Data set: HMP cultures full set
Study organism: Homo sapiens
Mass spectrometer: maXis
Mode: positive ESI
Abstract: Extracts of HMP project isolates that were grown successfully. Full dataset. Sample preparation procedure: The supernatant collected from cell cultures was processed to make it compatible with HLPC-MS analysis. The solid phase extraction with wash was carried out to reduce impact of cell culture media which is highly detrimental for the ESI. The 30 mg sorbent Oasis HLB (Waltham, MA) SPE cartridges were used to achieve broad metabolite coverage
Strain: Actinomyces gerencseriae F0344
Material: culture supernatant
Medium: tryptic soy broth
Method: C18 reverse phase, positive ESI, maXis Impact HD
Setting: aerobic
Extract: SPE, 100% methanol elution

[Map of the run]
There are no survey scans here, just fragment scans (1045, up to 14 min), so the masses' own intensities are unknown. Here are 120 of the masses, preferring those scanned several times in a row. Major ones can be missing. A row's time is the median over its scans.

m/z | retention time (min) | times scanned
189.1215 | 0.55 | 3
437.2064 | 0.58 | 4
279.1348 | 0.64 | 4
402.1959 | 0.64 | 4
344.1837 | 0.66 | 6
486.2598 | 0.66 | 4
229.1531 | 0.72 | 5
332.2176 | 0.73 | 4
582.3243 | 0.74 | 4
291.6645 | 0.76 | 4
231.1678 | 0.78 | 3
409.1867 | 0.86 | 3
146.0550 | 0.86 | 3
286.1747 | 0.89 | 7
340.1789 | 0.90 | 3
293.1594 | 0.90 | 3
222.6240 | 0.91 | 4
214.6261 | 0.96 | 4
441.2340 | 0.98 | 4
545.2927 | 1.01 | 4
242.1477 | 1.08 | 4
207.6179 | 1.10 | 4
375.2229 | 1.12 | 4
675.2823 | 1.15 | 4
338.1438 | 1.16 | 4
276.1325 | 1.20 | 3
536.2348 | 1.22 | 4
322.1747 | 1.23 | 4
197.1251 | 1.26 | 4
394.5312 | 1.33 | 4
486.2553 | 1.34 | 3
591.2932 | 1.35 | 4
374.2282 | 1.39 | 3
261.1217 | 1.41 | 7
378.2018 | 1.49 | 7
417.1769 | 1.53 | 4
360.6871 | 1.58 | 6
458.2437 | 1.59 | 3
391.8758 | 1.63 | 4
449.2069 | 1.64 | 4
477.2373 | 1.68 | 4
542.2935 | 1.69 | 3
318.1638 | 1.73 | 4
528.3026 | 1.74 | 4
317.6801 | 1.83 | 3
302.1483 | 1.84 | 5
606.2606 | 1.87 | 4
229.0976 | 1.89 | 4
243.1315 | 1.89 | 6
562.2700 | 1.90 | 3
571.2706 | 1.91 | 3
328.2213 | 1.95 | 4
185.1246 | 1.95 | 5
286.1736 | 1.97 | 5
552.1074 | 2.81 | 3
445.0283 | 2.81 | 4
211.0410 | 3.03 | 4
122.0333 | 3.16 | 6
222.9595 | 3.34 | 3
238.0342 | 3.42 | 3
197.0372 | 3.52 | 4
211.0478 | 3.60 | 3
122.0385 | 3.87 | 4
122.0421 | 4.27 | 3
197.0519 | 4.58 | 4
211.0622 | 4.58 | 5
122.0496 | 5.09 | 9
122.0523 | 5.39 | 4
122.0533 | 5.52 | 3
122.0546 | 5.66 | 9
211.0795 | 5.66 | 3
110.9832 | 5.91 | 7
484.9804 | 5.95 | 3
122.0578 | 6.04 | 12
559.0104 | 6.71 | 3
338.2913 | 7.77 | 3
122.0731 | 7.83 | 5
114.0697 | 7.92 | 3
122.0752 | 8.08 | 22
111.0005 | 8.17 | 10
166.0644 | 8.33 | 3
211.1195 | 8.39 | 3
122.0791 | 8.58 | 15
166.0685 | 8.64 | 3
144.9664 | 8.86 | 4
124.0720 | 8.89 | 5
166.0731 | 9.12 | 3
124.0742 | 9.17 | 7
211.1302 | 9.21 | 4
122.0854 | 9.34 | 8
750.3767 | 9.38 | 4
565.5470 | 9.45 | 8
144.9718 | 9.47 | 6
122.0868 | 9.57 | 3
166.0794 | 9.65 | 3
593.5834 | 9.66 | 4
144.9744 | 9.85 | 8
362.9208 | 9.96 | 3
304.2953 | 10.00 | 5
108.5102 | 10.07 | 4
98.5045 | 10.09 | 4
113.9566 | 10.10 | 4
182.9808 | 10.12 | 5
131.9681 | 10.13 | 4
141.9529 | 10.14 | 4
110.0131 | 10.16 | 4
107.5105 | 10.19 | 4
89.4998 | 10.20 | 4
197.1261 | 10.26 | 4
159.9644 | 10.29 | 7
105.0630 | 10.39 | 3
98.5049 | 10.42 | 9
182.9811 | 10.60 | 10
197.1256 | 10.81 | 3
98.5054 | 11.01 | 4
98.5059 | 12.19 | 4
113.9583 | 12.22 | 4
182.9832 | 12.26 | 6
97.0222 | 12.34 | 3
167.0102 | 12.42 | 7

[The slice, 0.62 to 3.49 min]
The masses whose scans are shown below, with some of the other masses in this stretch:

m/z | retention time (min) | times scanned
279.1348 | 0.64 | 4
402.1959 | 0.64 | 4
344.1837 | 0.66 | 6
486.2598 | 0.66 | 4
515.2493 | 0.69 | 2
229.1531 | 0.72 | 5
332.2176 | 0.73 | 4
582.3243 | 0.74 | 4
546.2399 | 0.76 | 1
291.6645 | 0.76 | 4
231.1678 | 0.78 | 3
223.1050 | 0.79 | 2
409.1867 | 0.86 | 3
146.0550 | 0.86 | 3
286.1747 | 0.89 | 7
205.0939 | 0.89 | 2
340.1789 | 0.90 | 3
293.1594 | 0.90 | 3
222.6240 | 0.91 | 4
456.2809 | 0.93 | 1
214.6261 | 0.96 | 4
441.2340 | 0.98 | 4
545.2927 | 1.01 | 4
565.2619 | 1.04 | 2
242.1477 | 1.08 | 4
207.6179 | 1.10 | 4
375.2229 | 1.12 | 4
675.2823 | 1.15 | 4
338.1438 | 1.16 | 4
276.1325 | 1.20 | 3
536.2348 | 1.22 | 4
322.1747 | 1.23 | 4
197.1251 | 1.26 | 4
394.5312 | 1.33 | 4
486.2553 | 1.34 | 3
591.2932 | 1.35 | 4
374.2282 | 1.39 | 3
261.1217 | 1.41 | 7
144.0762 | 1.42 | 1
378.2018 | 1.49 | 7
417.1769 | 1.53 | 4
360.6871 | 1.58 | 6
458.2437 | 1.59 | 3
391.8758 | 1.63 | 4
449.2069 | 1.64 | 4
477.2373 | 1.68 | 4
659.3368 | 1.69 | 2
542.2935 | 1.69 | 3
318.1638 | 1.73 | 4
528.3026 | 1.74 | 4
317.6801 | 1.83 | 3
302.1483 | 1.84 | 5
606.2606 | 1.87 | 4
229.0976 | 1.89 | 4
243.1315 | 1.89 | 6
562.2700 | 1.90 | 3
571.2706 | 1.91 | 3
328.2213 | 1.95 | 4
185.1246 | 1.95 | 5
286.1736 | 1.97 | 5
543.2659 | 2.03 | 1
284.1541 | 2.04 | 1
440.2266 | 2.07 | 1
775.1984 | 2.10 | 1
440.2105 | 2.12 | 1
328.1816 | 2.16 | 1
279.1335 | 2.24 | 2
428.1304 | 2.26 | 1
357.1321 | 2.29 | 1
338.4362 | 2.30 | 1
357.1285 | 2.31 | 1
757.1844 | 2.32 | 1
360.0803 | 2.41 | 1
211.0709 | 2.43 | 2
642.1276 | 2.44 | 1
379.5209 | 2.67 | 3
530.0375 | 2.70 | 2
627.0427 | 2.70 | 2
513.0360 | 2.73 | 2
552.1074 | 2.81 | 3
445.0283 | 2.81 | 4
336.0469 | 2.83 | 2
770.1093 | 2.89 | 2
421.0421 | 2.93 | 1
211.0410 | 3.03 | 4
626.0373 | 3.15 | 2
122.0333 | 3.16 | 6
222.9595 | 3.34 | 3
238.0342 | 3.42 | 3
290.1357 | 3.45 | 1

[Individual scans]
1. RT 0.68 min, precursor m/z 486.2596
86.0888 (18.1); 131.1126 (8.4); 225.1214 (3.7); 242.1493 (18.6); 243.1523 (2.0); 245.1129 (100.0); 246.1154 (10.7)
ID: Composition C21H36N5O8+; not identified further. Estimated probability 1.00.
Peak assignments: 242.1493: C11H20N3O3+; 245.1129: C10H17N2O5+

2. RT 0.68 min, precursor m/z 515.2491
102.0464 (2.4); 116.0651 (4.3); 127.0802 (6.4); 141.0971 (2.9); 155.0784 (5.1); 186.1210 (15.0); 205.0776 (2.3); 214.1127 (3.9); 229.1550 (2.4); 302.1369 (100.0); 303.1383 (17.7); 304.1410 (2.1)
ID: C21H35N6O9+; most likely C21H34N6O9 as [M+H]+. No structure assigned. Estimated probability 0.96.
Structure candidates for C21H34N6O9 [M+H]+, most likely first: CC(C)C(NC(=O)C(N)CC(N)=O)C(=O)N1CCCC1C(=O)NCC(=O)NC(CCC(=O)O)C(=O)O (in silico), p=0.21; not listed, p=0.79
Peak assignments: 302.1369: C17H20NO4+

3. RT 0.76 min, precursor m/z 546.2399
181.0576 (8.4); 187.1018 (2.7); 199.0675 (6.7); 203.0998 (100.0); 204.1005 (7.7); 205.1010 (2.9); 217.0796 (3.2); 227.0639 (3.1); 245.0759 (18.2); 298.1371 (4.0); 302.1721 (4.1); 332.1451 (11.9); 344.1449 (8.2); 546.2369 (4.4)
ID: C22H36N5O11+; most likely C22H35N5O11 as [M+H]+. No structure assigned. Estimated probability 0.93.
Structure candidates for C22H35N5O11 [M+H]+, most likely first: CC(C)C(NC(=O)C(CC(=O)O)NC(=O)C(N)CCC(=O)O)C(=O)N1CCCC1C(=O)NC(CO)C(=O)O (in silico), p=0.09; CC(C)C(NC(=O)C(CCC(=O)O)NC(=O)C(N)CC(=O)O)C(=O)N1CCCC1C(=O)NC(CO)C(=O)O (in silico), p=0.06; not listed, p=0.85
Peak assignments: 245.0759: C9H13N2O6+; 332.1451: C13H22N3O7+; 344.1449: C14H22N3O7+; 546.2369: C22H36N5O11+ (precursor)

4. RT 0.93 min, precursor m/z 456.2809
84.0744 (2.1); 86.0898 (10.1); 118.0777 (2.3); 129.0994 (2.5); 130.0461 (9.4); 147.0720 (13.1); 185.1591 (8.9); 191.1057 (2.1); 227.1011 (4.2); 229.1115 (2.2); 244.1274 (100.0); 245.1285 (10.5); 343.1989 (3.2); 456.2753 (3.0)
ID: Best ion formula, uncertain: C21H38N5O6+. Estimated probability 0.81.
Structure candidates for C21H37N5O6 [M+H]+, most likely first: CCC(C)C(N)C(=O)NC(C(=O)N1CCCC1C(=O)NC(CCC(N)=O)C(=O)O)C(C)C (in silico), p=0.06; CC(C)CC(N)C(=O)NC(C(=O)N1CCCC1C(=O)NC(CCC(N)=O)C(=O)O)C(C)C (in silico), p=0.04; not listed, p=0.90
Peak assignments: 227.1011: C10H15N2O4+; 244.1274: C10H18N3O4+; 456.2753: C21H38N5O6+ (precursor)

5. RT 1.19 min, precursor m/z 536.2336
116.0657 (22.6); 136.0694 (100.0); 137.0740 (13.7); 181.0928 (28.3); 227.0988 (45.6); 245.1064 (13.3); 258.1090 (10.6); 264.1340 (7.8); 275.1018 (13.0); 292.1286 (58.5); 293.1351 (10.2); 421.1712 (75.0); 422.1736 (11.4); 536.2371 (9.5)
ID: C24H34N5O9+; most likely C24H33N5O9 as [M+H]+. No structure assigned. Estimated probability 0.97.
Structure candidates for C24H33N5O9 [M+H]+, most likely first: NC(=O)CCC(NC(=O)C(N)Cc1ccc(O)cc1)C(=O)NC(CCC(=O)O)C(=O)N1CCCC1C(=O)O (in silico), p=0.19; not listed, p=0.81
Peak assignments: 181.0928: C4H13N4O4+; 227.0988: C5H15N4O6+; 245.1064: C17H13N2+; 264.1340: C13H18N3O3+; 275.1018: C14H15N2O4+; 292.1286: C14H18N3O4+; 293.1351: C11H21N2O7+; 421.1712: C19H25N4O7+; 536.2371: C24H34N5O9+ (precursor)

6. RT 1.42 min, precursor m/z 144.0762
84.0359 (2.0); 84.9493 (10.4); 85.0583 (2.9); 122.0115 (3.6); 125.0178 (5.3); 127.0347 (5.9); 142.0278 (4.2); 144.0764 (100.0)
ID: Best ion formula, uncertain: C5H10N3O2+.

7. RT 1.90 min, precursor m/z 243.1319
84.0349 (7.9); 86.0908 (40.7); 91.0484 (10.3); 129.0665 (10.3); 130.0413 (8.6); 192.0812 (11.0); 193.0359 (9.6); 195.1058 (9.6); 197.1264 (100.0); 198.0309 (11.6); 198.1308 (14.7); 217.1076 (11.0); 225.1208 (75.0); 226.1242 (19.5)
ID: Composition C11H19N2O4+; not identified further. A better scan would help confirm this.

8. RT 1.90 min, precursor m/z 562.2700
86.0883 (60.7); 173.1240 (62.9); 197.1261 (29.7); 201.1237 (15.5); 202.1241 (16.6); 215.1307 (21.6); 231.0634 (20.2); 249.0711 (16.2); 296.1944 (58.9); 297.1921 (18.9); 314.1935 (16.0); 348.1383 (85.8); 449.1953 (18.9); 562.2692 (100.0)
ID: C23H40N5O11+; most likely C23H39N5O11 as [M+H]+. No structure assigned. Estimated probability 0.91. Class: Carboxylic acids and derivatives. A better scan would help confirm this.
Peak assignments: 197.1261: C8H15N5O+•; 201.1237: C9H17N2O3+; 215.1307: C14H17NO+•; 249.0711: C8H13N2O7+; 296.1944: C15H26N3O3+; 348.1383: C13H22N3O8+; 562.2692: C23H40N5O11+ (precursor)

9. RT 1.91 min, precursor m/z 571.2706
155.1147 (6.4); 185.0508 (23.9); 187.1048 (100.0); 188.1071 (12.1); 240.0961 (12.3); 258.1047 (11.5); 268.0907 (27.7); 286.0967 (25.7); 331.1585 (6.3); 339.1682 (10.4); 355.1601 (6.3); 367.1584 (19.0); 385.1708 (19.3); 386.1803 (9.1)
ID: C24H39N6O10+; most likely C24H38N6O10 as [M+H]+. No structure assigned. Estimated probability 0.77.
Peak assignments: 240.0961: C10H14N3O4+; 258.1047: C5H16N5O7+; 339.1682: C17H25NO6+•; 385.1708: C16H25N4O7+; 386.1803: C18H28NO8+

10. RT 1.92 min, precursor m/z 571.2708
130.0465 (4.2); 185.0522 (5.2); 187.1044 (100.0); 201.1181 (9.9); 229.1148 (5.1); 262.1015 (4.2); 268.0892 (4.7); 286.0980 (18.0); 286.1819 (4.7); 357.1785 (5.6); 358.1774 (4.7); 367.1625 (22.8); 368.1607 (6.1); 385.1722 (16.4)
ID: C24H39N6O10+; most likely C24H38N6O10 as [M+H]+. No structure assigned. A better scan would help confirm this. Estimated probability 0.78.
Peak assignments: 229.1148: C5H17N4O6+; 262.1015: C9H16N3O6+

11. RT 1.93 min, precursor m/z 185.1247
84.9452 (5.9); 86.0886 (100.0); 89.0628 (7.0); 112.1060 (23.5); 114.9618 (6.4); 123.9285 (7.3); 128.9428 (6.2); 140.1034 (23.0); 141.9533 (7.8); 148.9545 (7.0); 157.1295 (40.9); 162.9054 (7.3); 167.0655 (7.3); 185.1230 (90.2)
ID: Neutral losses: CO to 157.1295, CH3NO to 140.1034.

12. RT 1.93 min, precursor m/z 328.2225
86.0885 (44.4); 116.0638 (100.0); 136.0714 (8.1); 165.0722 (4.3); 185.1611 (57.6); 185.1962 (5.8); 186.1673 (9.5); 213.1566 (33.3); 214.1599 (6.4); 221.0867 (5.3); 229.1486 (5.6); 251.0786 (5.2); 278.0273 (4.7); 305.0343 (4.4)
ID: Composition C16H30N3O4+; not identified further. A better scan would help confirm this. Some main peaks are unassigned, so the spectrum may be mixed.

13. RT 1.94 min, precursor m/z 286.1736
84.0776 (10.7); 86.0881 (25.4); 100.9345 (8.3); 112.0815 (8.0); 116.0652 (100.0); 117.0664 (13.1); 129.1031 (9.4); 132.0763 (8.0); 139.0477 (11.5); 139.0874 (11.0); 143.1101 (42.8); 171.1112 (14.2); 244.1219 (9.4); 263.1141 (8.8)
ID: Best ion formula, uncertain: C13H24N3O4+. A better scan would help confirm this. Some main peaks are unassigned, so the spectrum may be mixed.

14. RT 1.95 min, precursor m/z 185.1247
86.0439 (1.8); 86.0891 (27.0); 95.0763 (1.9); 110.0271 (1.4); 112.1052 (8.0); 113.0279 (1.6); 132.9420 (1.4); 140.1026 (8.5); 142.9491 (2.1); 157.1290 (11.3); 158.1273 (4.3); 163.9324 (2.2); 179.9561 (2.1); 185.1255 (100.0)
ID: Neutral losses: CO to 157.1290, CH3NO to 140.1026.

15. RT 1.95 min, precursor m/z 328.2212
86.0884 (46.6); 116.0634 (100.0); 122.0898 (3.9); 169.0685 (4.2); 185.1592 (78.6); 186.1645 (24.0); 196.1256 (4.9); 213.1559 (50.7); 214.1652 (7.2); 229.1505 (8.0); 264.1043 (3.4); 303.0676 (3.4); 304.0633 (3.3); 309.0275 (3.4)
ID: Composition C16H30N3O4+; not identified further. A better scan would help confirm this. Some main peaks are unassigned, so the spectrum may be mixed.

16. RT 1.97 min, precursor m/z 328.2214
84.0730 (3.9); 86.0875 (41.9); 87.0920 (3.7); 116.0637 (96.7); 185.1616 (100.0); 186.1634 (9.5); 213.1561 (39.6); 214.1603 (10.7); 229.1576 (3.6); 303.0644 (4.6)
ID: Composition C16H30N3O4+; not identified further. A better scan would help confirm this. Some main peaks are unassigned, so the spectrum may be mixed.

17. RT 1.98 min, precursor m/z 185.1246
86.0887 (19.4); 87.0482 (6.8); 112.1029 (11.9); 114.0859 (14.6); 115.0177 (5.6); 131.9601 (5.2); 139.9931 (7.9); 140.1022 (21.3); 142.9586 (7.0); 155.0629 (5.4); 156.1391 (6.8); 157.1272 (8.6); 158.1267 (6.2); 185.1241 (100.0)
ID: Neutral losses: CH3NO to 140.1022.

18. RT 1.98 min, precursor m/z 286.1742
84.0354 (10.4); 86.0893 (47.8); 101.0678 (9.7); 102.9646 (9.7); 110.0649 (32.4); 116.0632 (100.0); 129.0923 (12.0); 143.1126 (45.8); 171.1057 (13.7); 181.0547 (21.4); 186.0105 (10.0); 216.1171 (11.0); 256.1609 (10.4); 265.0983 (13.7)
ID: Best ion formula, uncertain: C13H24N3O4+. A better scan would help confirm this. Some main peaks are unassigned, so the spectrum may be mixed.

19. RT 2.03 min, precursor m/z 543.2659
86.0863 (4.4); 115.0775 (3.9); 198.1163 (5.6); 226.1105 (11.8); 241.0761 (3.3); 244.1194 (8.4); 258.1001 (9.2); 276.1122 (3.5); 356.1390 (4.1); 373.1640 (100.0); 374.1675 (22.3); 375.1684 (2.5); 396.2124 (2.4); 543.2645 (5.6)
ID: C33H36FN2O4+ fits the precursor's mass; [M+H]+ of C33H35FN2O4. Structure not assigned.
Peak assignments: 373.1640: C24H23NO3+•; 543.2645: C33H36FN2O4+ (precursor)

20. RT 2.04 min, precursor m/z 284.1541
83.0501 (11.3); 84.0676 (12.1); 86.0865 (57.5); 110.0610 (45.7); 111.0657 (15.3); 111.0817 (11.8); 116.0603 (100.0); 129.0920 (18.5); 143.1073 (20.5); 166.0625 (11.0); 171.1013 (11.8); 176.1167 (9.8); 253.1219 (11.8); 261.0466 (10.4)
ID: Small ions: 110.0610 C6H8NO+, 83.0501 C5H7O+.

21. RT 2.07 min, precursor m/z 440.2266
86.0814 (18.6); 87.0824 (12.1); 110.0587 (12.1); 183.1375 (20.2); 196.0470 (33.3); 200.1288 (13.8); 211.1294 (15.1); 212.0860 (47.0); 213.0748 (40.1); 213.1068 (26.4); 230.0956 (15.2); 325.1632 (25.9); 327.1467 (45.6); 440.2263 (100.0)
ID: Unknown.

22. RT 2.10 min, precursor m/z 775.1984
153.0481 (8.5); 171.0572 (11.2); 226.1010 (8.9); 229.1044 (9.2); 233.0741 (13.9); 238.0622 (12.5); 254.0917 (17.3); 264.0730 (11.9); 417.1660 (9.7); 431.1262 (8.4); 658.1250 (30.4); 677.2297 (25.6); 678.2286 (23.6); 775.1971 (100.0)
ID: Unassigned.

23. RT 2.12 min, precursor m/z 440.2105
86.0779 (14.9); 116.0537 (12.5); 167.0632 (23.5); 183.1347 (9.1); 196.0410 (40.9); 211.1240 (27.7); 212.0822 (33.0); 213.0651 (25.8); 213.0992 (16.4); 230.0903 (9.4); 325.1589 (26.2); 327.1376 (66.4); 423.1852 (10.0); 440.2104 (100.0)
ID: Neutral losses: NH3 to 423.1852.

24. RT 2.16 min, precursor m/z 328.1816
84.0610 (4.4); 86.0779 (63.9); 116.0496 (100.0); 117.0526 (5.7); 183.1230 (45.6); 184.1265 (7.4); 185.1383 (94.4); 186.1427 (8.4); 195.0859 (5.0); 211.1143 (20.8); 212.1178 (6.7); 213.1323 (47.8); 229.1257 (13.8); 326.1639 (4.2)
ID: Best ion formula, uncertain: C19H23FN3O+. A better scan would help confirm this. Some main peaks are unassigned, so the spectrum may be mixed.

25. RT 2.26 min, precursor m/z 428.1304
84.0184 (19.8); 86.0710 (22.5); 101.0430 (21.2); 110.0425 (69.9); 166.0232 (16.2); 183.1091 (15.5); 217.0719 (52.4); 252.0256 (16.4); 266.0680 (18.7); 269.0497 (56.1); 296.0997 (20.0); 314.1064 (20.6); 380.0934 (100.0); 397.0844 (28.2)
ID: Small ions: 166.0232 C6H4N3O3+.

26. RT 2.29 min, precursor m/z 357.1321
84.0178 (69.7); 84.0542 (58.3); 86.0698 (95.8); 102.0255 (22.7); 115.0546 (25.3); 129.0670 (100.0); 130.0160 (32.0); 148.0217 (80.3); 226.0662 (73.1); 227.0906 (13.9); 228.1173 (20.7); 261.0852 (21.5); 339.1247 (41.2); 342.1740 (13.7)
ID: Small ions: 115.0546 C9H7+, 86.0698 C3H8N3+, 84.0542 C3H6N3+.

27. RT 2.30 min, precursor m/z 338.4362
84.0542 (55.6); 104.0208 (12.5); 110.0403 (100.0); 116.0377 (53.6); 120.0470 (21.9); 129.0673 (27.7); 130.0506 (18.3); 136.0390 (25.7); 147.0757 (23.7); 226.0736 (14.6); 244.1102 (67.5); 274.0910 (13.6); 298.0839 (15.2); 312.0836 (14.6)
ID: Small ions: 84.0542 C3H6N3+.

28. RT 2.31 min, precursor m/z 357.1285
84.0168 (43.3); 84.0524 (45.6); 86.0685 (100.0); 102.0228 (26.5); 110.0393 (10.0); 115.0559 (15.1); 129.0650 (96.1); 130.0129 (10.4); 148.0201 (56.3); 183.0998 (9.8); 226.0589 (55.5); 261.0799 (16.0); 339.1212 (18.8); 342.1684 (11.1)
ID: Small ions: 129.0650 C5H9N2O2+.

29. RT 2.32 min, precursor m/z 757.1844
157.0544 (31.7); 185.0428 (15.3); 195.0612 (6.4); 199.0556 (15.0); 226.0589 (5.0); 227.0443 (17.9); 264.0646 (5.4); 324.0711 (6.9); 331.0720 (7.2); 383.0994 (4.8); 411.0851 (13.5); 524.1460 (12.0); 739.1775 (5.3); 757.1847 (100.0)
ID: No annotation.

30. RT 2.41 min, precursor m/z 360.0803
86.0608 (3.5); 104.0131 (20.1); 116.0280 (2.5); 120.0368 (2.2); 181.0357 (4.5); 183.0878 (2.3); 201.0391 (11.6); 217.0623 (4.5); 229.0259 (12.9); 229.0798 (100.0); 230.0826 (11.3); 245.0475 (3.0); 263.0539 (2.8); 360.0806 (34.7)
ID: Not annotated.

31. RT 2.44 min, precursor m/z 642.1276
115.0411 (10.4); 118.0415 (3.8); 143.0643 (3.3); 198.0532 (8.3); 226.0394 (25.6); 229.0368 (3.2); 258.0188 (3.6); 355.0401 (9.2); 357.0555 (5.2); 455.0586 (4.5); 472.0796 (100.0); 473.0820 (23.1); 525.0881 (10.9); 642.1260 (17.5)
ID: Candidate ion formulas, none certain: C30H28NO13S+, score 0.15.

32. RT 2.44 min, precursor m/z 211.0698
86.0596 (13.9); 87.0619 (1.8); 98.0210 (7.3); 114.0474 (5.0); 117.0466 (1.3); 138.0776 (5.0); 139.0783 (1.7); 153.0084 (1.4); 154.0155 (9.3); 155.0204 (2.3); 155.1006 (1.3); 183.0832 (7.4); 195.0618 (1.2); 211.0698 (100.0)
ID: Small ions: 86.0596 C4H8NO+.

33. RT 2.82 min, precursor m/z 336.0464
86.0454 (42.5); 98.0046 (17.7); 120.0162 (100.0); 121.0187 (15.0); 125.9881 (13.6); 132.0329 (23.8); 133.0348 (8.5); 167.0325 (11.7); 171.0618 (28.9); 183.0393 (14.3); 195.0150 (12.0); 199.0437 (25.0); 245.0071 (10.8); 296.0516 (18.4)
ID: Unknown.

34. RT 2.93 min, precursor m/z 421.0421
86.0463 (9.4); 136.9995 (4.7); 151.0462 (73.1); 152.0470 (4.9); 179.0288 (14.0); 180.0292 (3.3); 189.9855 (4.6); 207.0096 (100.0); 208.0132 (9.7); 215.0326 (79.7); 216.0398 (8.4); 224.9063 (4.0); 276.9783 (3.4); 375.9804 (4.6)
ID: Unknown.

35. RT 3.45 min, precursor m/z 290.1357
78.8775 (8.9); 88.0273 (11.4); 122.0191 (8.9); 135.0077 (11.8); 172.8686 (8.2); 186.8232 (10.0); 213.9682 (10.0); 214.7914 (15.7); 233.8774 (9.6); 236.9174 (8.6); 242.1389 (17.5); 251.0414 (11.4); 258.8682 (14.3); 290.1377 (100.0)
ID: Best ion formula, uncertain: C14H21NNaO4+.

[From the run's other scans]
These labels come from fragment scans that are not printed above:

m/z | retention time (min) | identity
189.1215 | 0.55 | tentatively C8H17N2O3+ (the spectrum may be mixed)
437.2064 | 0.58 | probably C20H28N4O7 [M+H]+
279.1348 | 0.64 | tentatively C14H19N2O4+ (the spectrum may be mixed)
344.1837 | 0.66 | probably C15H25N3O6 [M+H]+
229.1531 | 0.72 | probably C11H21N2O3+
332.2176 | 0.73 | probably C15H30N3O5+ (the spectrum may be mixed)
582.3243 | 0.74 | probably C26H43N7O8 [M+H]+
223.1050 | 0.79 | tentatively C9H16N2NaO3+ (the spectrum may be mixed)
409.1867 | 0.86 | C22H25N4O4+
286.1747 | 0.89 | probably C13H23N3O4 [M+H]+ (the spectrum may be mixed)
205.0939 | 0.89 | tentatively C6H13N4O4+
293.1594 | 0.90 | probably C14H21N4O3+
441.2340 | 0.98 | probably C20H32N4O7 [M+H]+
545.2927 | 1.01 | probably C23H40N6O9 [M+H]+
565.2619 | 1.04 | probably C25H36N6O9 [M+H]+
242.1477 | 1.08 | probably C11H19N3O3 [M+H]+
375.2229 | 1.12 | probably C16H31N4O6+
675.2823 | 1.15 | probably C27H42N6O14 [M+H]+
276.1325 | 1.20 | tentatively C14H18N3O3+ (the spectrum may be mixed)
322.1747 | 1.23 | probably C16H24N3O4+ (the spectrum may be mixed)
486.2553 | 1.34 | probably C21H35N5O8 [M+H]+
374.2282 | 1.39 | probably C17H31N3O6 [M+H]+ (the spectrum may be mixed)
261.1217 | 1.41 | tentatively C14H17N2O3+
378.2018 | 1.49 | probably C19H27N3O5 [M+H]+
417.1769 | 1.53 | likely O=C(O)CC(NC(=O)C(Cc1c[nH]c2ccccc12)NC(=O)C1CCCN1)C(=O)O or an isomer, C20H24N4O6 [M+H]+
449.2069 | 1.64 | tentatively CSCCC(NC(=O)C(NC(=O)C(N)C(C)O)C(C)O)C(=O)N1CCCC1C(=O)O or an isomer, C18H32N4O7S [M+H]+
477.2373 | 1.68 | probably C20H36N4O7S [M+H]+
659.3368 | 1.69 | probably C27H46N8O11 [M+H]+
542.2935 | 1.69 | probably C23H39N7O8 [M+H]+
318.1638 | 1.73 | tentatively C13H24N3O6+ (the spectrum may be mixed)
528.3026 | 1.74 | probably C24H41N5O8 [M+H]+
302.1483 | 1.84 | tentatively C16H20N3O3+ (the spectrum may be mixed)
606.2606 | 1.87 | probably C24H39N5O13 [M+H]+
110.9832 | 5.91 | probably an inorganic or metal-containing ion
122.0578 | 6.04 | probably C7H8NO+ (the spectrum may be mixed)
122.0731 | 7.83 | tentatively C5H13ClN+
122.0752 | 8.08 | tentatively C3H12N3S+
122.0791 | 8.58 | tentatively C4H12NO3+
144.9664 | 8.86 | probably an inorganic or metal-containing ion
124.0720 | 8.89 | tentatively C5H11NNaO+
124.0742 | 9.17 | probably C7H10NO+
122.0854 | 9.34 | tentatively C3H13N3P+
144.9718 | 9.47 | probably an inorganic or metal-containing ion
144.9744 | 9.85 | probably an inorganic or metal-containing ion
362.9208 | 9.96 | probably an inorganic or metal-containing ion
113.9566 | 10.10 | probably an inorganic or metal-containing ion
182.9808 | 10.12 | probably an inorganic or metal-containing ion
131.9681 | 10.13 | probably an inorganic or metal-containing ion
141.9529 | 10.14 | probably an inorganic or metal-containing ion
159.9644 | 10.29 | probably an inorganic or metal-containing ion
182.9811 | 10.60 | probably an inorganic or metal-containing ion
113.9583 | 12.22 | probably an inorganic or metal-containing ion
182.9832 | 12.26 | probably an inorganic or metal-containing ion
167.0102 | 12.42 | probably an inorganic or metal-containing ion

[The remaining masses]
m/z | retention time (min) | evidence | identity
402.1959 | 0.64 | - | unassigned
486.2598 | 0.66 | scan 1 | C21H36N5O8+
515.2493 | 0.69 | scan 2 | probably C21H34N6O9 [M+H]+
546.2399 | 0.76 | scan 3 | probably C22H35N5O11 [M+H]+
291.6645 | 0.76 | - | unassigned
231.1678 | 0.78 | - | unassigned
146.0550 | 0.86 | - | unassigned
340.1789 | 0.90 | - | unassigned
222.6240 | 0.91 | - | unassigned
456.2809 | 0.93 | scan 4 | tentatively C21H38N5O6+
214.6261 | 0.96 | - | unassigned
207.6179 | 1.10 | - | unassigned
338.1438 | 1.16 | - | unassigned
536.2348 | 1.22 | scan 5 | probably C24H33N5O9 [M+H]+
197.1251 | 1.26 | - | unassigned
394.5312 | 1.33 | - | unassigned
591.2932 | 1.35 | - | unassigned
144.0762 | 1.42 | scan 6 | tentatively C5H10N3O2+
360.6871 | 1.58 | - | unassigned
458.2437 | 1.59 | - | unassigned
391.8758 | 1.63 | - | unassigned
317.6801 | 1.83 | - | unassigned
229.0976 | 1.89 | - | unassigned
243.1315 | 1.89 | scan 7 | probably C11H19N2O4+
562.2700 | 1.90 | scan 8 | probably C23H39N5O11 [M+H]+
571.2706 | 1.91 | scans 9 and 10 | probably C24H38N6O10 [M+H]+
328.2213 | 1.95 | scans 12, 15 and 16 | probably C16H30N3O4+ (the spectrum may be mixed)
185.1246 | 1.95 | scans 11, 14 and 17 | unassigned
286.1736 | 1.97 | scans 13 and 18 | tentatively C13H24N3O4+ (the spectrum may be mixed)
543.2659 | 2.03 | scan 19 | probably C33H35FN2O4 [M+H]+
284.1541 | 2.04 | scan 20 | unassigned
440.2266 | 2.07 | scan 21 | unassigned
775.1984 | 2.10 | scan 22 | unassigned
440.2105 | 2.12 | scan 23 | unassigned
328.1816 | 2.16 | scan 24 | tentatively C19H23FN3O+ (the spectrum may be mixed)
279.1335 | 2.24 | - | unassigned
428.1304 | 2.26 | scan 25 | unassigned
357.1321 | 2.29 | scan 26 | unassigned
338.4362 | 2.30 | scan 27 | unassigned
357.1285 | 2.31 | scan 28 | unassigned
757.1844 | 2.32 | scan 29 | unassigned
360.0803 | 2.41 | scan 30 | unassigned
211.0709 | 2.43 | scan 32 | unassigned
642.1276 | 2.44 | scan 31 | unassigned
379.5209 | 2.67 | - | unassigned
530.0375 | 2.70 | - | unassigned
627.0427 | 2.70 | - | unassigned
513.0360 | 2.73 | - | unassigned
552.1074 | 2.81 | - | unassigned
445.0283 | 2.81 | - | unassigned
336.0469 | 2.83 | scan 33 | unassigned
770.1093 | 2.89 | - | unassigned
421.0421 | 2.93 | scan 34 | unassigned
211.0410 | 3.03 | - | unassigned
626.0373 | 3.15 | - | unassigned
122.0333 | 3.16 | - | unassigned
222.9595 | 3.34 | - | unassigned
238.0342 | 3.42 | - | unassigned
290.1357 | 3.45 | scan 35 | tentatively C14H21NNaO4+
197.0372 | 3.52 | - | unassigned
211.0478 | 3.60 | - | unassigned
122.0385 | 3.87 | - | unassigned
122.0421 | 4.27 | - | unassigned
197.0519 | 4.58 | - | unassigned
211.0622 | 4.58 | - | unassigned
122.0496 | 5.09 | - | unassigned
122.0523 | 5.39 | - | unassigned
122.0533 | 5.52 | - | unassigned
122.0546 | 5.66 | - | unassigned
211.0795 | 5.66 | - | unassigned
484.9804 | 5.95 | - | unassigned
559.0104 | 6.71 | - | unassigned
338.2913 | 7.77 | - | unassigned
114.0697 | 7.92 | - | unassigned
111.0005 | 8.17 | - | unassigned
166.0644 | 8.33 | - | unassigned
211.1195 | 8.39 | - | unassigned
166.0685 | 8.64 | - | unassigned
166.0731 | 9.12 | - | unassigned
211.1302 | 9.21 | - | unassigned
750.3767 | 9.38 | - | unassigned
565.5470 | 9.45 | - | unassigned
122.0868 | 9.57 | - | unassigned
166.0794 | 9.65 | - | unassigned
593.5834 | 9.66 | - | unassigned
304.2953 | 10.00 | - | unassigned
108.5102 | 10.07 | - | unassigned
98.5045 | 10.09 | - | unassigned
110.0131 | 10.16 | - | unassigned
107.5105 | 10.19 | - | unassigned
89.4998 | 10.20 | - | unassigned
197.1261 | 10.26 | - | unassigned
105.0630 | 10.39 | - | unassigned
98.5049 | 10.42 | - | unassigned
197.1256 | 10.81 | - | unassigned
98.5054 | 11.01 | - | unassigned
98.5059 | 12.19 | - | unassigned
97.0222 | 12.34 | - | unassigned